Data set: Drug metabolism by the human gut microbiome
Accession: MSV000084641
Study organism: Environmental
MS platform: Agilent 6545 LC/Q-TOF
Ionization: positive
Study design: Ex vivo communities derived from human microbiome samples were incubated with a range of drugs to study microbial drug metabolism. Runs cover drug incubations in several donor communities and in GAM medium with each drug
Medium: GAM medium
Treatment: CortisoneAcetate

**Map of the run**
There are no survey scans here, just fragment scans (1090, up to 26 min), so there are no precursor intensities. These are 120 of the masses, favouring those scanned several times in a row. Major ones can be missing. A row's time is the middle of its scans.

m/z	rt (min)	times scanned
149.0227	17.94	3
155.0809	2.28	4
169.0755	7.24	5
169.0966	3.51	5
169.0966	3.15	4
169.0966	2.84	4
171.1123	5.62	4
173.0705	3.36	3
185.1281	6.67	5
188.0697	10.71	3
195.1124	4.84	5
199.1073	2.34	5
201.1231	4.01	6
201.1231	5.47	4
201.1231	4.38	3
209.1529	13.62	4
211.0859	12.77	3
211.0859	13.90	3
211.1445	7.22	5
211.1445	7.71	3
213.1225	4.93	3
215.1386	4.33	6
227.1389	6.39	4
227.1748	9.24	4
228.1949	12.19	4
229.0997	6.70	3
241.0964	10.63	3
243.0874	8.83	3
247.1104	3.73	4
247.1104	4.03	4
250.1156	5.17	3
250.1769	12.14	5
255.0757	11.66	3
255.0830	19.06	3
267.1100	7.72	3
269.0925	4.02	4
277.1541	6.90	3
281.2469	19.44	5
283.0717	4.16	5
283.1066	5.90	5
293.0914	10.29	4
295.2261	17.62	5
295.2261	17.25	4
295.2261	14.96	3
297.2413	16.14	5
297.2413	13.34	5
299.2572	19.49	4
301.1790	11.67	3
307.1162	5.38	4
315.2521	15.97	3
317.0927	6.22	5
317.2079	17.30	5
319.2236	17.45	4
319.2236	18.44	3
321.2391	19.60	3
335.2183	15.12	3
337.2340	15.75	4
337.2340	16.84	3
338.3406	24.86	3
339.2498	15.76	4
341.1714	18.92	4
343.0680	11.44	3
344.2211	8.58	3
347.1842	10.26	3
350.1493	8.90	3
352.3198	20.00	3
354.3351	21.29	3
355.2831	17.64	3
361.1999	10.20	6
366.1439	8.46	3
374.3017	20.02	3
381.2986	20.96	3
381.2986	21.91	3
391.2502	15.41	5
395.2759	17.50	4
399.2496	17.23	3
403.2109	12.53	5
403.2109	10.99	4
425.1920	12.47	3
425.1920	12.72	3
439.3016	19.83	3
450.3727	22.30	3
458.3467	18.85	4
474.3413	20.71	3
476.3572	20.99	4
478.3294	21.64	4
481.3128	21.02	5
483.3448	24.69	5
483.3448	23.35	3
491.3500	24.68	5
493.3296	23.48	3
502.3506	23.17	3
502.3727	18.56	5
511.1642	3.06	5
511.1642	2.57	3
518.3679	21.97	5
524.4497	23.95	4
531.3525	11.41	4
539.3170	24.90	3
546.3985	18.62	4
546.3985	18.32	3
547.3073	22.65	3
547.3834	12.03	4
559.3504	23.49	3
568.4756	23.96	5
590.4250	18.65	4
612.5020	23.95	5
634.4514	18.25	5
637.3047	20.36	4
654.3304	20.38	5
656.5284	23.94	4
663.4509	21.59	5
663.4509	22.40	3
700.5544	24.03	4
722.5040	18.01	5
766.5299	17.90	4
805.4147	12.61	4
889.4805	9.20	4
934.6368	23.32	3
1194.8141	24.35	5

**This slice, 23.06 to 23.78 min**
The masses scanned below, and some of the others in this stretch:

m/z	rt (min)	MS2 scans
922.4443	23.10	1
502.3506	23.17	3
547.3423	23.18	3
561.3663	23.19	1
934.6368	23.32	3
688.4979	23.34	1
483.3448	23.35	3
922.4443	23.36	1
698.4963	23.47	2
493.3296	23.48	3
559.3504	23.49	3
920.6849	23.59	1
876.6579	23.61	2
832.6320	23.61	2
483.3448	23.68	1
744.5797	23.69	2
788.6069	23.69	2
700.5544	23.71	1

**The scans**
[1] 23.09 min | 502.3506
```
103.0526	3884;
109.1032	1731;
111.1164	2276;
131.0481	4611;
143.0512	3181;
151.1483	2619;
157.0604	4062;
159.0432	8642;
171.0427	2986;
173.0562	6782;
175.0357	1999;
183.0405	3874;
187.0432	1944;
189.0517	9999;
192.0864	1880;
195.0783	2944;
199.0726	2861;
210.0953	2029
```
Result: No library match. No formula scored well. Fragments with one fitting formula: 151.1483 C11H19+, 111.1164 C8H15+.

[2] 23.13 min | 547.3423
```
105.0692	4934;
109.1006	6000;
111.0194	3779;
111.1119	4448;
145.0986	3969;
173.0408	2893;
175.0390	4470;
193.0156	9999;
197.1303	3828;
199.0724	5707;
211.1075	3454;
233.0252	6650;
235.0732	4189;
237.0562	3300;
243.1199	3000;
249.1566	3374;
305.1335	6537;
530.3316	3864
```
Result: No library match. No formula scored well. Fragments with one fitting formula: 109.1006 C8H13+, 105.0692 C8H9+.

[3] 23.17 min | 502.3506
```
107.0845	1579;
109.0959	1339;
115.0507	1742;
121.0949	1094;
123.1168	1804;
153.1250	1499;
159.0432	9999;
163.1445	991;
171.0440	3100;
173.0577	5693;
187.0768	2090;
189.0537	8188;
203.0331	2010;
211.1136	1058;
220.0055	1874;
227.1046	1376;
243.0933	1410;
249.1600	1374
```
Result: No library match. No formula scored well. Fragments with one fitting formula: 123.1168 C9H15+, 107.0845 C8H11+.

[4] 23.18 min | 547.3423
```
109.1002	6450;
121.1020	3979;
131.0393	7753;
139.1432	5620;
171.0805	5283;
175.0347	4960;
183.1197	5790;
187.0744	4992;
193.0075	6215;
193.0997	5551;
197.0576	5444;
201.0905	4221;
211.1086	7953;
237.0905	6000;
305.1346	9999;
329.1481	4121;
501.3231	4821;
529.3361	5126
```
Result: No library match. Tentative formulas, best first: C27H51N2O7S+ 0.14. Fragments with one fitting formula: 109.1002 C8H13+.

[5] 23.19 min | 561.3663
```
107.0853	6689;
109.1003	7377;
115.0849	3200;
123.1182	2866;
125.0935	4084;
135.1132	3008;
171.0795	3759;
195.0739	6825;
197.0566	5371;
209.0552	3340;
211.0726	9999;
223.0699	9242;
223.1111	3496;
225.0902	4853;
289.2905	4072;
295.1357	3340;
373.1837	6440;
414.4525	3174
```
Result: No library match. No formula scored well. Fragments with one fitting formula: 115.0849 C5H11N2O+, 109.1003 C8H13+, 107.0853 C8H11+.

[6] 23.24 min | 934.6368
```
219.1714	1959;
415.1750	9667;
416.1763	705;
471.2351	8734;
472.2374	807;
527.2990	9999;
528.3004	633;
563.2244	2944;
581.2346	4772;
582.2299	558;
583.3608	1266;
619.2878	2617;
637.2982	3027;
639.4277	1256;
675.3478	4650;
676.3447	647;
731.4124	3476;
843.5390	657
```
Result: Ion formula probably C56H88NO10+. Estimated probability 0.81.
Fragment ions:
- m/z 471.2351 C27H35O7+
- m/z 527.2990 C31H43O7+
- m/z 581.2346 C32H37O10+
- m/z 582.2299 C31H36NO10+
- m/z 583.3608 C35H51O7+
- m/z 637.2982 C36H45O10+

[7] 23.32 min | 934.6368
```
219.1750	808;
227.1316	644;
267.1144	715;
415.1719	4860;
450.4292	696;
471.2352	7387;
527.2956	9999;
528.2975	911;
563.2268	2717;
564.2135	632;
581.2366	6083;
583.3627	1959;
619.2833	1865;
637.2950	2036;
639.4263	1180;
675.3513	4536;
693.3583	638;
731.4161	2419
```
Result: [M+NH4]+ of C56H84O10; best candidate, uncertain: CC(C)(C)c1cc(CCC(=O)OCC(CO)(COC(=O)CCc2cc(C(C)(C)C)c(O)c(C(C)(C)C)c2)COC(=O)CCc2cc(C(C)(C)C)c(O)c(C(C)(C)C)c2)cc(C(C)(C)C)c1O. Estimated probability 0.67.
Ranked candidates for C56H84O10 [M+NH4]+:
- 0.67 CC(C)(C)c1cc(CCC(=O)OCC(CO)(COC(=O)CCc2cc(C(C)(C)C)c(O)c(C(C)(C)C)c2)COC(=O)CCc2cc(C(C)(C)C)c(O)c(C(C)(C)C)c2)cc(C(C)(C)C)c1O
- 0.33 none of these
Fragment ions:
- m/z 267.1144 C21H15+
- m/z 415.1719 C23H27O7+
- m/z 450.4292 C29H56NO2+
- m/z 471.2352 C27H35O7+
- m/z 527.2956 C31H43O7+
- m/z 581.2366 C32H37O10+
- m/z 637.2950 C36H45O10+
- m/z 693.3583 C40H53O10+

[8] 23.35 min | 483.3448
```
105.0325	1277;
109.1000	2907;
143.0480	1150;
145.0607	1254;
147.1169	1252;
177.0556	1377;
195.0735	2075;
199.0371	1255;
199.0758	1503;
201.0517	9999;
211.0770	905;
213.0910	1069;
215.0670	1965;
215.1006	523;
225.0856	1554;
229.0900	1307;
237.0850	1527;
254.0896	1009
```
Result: Ion formula probably C31H47O4+. A better scan would help confirm this. Some main peaks are unassigned, so the spectrum may be mixed.

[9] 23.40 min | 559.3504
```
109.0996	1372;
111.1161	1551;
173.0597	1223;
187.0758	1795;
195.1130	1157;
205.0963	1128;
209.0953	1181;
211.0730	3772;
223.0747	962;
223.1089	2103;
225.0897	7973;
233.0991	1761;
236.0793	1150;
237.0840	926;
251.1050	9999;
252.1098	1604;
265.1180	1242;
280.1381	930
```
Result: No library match. Tentative formulas, best first: C28H52N2O7P+ 0.09. Fragments with one fitting formula: 111.1161 C8H15+.

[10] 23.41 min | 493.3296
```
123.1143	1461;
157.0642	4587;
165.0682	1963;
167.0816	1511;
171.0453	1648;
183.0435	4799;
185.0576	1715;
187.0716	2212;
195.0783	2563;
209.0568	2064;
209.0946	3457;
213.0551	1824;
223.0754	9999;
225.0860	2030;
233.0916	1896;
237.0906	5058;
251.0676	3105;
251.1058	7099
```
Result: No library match. Tentative formulas, best first: C24H49N2O6S+ 0.38.

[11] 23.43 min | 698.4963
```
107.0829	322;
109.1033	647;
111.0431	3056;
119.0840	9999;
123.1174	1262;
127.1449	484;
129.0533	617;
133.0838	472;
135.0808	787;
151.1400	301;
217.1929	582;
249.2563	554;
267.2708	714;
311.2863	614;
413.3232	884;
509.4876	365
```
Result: Ion formula probably C42H68NO7+. Estimated probability 0.58.
Fragment ions:
- m/z 111.0431 C6H7O2+
- m/z 119.0840 C9H11+
- m/z 129.0533 C6H9O3+
- m/z 135.0808 C9H11O+
- m/z 217.1929 C16H25+
- m/z 249.2563 C18H33+
- m/z 413.3232 C24H45O5+

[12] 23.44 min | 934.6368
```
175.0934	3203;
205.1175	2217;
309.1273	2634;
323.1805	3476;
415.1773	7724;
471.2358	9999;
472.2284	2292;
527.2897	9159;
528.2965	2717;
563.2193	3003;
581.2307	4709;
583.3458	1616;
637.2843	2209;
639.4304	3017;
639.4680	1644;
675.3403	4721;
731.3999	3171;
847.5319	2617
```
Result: Ion formula probably C56H88NO10+. A better scan would help confirm this. Estimated probability 0.79.
Fragment ions:
- m/z 309.1273 C23H17O+
- m/z 415.1773 C26H25NO4+•
- m/z 471.2358 C27H35O7+
- m/z 472.2284 C26H34NO7+
- m/z 528.2965 C30H42NO7+
- m/z 581.2307 C32H37O10+
- m/z 583.3458 C31H51O10+
- m/z 639.4304 C35H61NO9+•
- m/z 639.4680 C36H65NO8+•
- m/z 847.5319 C51H75O10+

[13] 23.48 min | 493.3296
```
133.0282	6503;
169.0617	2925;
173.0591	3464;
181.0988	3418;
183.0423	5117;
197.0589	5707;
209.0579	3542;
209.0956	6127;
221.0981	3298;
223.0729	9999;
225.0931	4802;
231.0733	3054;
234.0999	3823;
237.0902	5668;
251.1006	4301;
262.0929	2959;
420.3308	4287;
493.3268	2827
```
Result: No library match. Tentative formulas, best first: C24H49N2O6S+ 0.15.

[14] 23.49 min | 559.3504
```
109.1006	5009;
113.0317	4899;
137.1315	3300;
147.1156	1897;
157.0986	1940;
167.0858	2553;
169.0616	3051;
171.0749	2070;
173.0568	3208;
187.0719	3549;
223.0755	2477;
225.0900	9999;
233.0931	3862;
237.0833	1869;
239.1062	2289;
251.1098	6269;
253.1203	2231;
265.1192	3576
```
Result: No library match. No formula scored well. Fragments with one fitting formula: 147.1156 C11H15+, 137.1315 C10H17+, 109.1006 C8H13+.

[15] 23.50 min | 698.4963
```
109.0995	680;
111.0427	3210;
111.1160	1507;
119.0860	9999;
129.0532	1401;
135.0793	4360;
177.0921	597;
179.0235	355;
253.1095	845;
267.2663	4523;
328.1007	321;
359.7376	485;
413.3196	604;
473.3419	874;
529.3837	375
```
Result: Tentatively CCCCCCCCCCCCCCCCCC(=O)OCC(O)C1OC(c2ccc(C)c(C)c2)OC2COC(c3ccc(C)c(C)c3)OC21 or a related isomer (C42H64O7, [M+NH4]+). Estimated probability 0.52.
Fragment ions:
- m/z 109.0995 C8H13+
- m/z 111.0427 C6H7O2+
- m/z 111.1160 C8H15+
- m/z 119.0860 C9H11+
- m/z 129.0532 C6H9O3+
- m/z 135.0793 C9H11O+
- m/z 267.2663 C18H35O+
- m/z 473.3419 C26H49O7+

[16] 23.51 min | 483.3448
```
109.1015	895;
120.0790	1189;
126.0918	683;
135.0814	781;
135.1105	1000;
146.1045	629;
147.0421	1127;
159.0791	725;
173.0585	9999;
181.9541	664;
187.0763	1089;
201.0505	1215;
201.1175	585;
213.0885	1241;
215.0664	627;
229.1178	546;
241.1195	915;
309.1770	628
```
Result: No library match. No formula scored well. Fragments with one fitting formula: 126.0918 C7H12NO+, 109.1015 C8H13+.

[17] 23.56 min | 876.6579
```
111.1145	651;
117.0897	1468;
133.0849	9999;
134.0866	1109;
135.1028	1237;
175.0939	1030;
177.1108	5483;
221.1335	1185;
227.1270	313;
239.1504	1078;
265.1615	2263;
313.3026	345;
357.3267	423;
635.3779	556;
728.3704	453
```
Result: Likely formula C44H90O15 ([M+NH4]+, ion C44H94NO15+). Estimated probability 0.80. Class: Organooxygen compounds.
Ranked candidates for C44H90O15 [M+NH4]+:
- 0.48 CCCCCCCCCCCCCCCCOCCOCCOCCOCCOCCOCCOCCOCCOCCOCCOCCOCCOCCOCCO
- 0.52 none of these
Fragment ions:
- m/z 117.0897 C6H13O2+
- m/z 133.0849 C6H13O3+
- m/z 177.1108 C8H17O4+
- m/z 239.1504 C13H21NO3+•
- m/z 265.1615 C12H25O6+
- m/z 635.3779 C28H59O15+

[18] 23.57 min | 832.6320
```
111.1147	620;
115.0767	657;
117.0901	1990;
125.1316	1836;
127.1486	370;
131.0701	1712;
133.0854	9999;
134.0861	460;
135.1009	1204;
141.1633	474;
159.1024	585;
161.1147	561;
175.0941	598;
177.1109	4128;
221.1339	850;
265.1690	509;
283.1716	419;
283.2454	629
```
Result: Tentatively CCCCCCCCCCCCCCCCOCCOCCOCCOCCOCCOCCOCCOCCOCCOCCOCCOCCOCCO or a related isomer (C42H86O14, [M+NH4]+). Estimated probability 0.53.
Fragment ions:
- m/z 117.0901 C6H13O2+
- m/z 125.1316 C9H17+
- m/z 131.0701 C6H11O3+
- m/z 133.0854 C6H13O3+
- m/z 135.1009 C6H15O3+
- m/z 141.1633 C10H21+
- m/z 177.1109 C8H17O4+
- m/z 283.1716 C12H27O7+

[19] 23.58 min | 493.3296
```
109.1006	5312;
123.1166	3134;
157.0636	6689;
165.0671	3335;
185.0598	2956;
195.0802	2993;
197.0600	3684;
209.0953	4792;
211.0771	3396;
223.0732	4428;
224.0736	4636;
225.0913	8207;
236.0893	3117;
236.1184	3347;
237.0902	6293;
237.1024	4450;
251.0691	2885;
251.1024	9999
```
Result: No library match. Tentative formulas, best first: C24H49N2O6S+ 0.17. Fragments with one fitting formula: 123.1166 C9H15+, 109.1006 C8H13+.

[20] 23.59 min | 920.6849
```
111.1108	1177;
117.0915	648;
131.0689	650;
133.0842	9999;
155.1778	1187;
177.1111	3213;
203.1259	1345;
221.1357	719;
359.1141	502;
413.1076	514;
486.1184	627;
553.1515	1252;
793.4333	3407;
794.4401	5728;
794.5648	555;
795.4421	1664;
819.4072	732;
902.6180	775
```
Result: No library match. No formula scored well. Fragments with one fitting formula: 155.1778 C11H23+, 117.0915 C6H13O2+.

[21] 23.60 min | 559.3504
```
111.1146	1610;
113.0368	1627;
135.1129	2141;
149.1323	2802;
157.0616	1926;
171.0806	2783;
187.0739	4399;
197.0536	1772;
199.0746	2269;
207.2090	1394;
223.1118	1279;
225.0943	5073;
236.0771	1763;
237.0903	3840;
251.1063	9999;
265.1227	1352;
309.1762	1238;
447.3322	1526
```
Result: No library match. No formula scored well. Fragments with one fitting formula: 149.1323 C11H17+.

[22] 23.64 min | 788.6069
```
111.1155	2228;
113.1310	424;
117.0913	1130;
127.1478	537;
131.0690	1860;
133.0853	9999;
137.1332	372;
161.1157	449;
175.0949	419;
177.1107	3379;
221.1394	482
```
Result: Tentatively CCCCCCCCCCCCCCCCOCCOCCOCCOCCOCCOCCOCCOCCOCCOCCOCCOCCO or a related isomer (C40H82O13, [M+NH4]+). Estimated probability 0.55.
Fragment ions:
- m/z 111.1155 C8H15+
- m/z 113.1310 C8H17+
- m/z 117.0913 C6H13O2+
- m/z 127.1478 C9H19+
- m/z 131.0690 C6H11O3+
- m/z 133.0853 C6H13O3+
- m/z 161.1157 C8H17O3+
- m/z 175.0949 C8H15O4+
- m/z 177.1107 C8H17O4+

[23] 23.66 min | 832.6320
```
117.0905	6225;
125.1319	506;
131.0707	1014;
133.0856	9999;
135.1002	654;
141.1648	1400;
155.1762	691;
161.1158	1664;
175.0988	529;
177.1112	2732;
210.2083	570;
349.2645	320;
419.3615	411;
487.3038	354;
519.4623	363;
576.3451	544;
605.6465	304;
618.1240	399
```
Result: Tentatively CCCCCCCCCCCCCCCCOCCOCCOCCOCCOCCOCCOCCOCCOCCOCCOCCOCCOCCO or a related isomer (C42H86O14, [M+NH4]+). Estimated probability 0.52.
Fragment ions:
- m/z 117.0905 C6H13O2+
- m/z 125.1319 C9H17+
- m/z 131.0707 C6H11O3+
- m/z 133.0856 C6H13O3+
- m/z 135.1002 C6H15O3+
- m/z 161.1158 C8H17O3+
- m/z 177.1112 C8H17O4+

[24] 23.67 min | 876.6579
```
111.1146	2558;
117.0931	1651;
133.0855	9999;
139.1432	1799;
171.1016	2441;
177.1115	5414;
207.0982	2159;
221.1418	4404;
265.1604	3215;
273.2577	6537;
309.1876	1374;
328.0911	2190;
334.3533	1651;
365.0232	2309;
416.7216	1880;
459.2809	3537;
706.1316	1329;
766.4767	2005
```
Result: Ion formula probably C44H94NO15+. A better scan would help confirm this.

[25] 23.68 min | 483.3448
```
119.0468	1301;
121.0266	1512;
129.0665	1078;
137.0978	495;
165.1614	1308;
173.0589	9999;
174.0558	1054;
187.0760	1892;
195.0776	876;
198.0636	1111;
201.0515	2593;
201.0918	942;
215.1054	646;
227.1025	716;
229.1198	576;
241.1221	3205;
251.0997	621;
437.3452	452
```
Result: Ion formula probably C31H47O4+. A better scan would help confirm this. Estimated probability 0.79.
Fragment ions:
- m/z 121.0266 C7H5O2+
- m/z 173.0589 C11H9O2+
- m/z 215.1054 C14H15O2+
- m/z 229.1198 C15H17O2+
- m/z 241.1221 C16H17O2+

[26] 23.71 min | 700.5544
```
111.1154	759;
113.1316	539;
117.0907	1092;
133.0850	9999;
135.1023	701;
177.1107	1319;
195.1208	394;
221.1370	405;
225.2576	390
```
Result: Likely formula C36H74O11 ([M+NH4]+, ion C36H78NO11+). Estimated probability 0.96. Class: Organooxygen compounds.
Ranked candidates for C36H74O11 [M+NH4]+:
- 0.50 CCCCCCCCCCCCCCCCOCCOCCOCCOCCOCCOCCOCCOCCOCCOCCO
- 0.50 none of these
Fragment ions:
- m/z 111.1154 C8H15+
- m/z 113.1316 C8H17+
- m/z 117.0907 C6H13O2+
- m/z 133.0850 C6H13O3+
- m/z 177.1107 C8H17O4+
- m/z 221.1370 C10H21O5+

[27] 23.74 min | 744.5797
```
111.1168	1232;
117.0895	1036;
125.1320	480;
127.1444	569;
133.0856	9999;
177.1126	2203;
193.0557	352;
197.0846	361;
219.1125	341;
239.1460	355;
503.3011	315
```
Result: The ion is C38H82NO12+. Estimated probability 0.97.
Fragment ions:
- m/z 111.1168 C8H15+
- m/z 117.0895 C6H13O2+
- m/z 125.1320 C9H17+
- m/z 133.0856 C6H13O3+
- m/z 177.1126 C11H15NO+•

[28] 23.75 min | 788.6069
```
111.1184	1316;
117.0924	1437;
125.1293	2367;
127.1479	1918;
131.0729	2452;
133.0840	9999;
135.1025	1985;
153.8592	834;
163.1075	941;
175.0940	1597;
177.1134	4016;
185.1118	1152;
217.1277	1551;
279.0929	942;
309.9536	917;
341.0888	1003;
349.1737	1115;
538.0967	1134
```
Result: Ion formula probably C40H86NO13+. Some main peaks are unassigned, so the spectrum may be mixed.

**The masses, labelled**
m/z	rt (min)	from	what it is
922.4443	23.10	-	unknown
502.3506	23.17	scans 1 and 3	unknown
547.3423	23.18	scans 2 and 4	unknown
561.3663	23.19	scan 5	unknown
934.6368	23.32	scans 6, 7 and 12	tentatively CC(C)(C)c1cc(CCC(=O)OCC(CO)(COC(=O)CCc2cc(C(C)(C)C)c(O)c(C(C)(C)C)c2)COC(=O)CCc2cc(C(C)(C)C)c(O)c(C(C)(C)C)c2)cc(C(C)(C)C)c1O, C56H84O10 [M+NH4]+, usually a lab contaminant
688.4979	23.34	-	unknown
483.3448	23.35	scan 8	tentatively C31H47O4+ (the spectrum may be mixed)
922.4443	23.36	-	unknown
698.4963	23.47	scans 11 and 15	tentatively CCCCCCCCCCCCCCCCCC(=O)OCC(O)C1OC(c2ccc(C)c(C)c2)OC2COC(c3ccc(C)c(C)c3)OC21 or an isomer, C42H64O7 [M+NH4]+
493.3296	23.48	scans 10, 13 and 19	unknown
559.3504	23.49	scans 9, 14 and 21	unknown
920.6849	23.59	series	probably an ethoxylated polymer, in a series 44.026 Da apart in neutral mass
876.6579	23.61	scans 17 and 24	probably C44H90O15 [M+NH4]+, in a PEG-type series, so probably a contaminant
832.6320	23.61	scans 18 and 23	tentatively CCCCCCCCCCCCCCCCOCCOCCOCCOCCOCCOCCOCCOCCOCCOCCOCCOCCOCCO or an isomer, C42H86O14 [M+NH4]+, usually a lab contaminant
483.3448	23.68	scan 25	tentatively C31H47O4+
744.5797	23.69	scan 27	C38H82NO12+, in a PEG-type series, so probably a contaminant
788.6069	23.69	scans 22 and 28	tentatively CCCCCCCCCCCCCCCCOCCOCCOCCOCCOCCOCCOCCOCCOCCOCCOCCOCCO or an isomer, C40H82O13 [M+NH4]+, usually a lab contaminant
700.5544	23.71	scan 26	probably C36H74O11 [M+NH4]+, in a PEG-type series, so probably a contaminant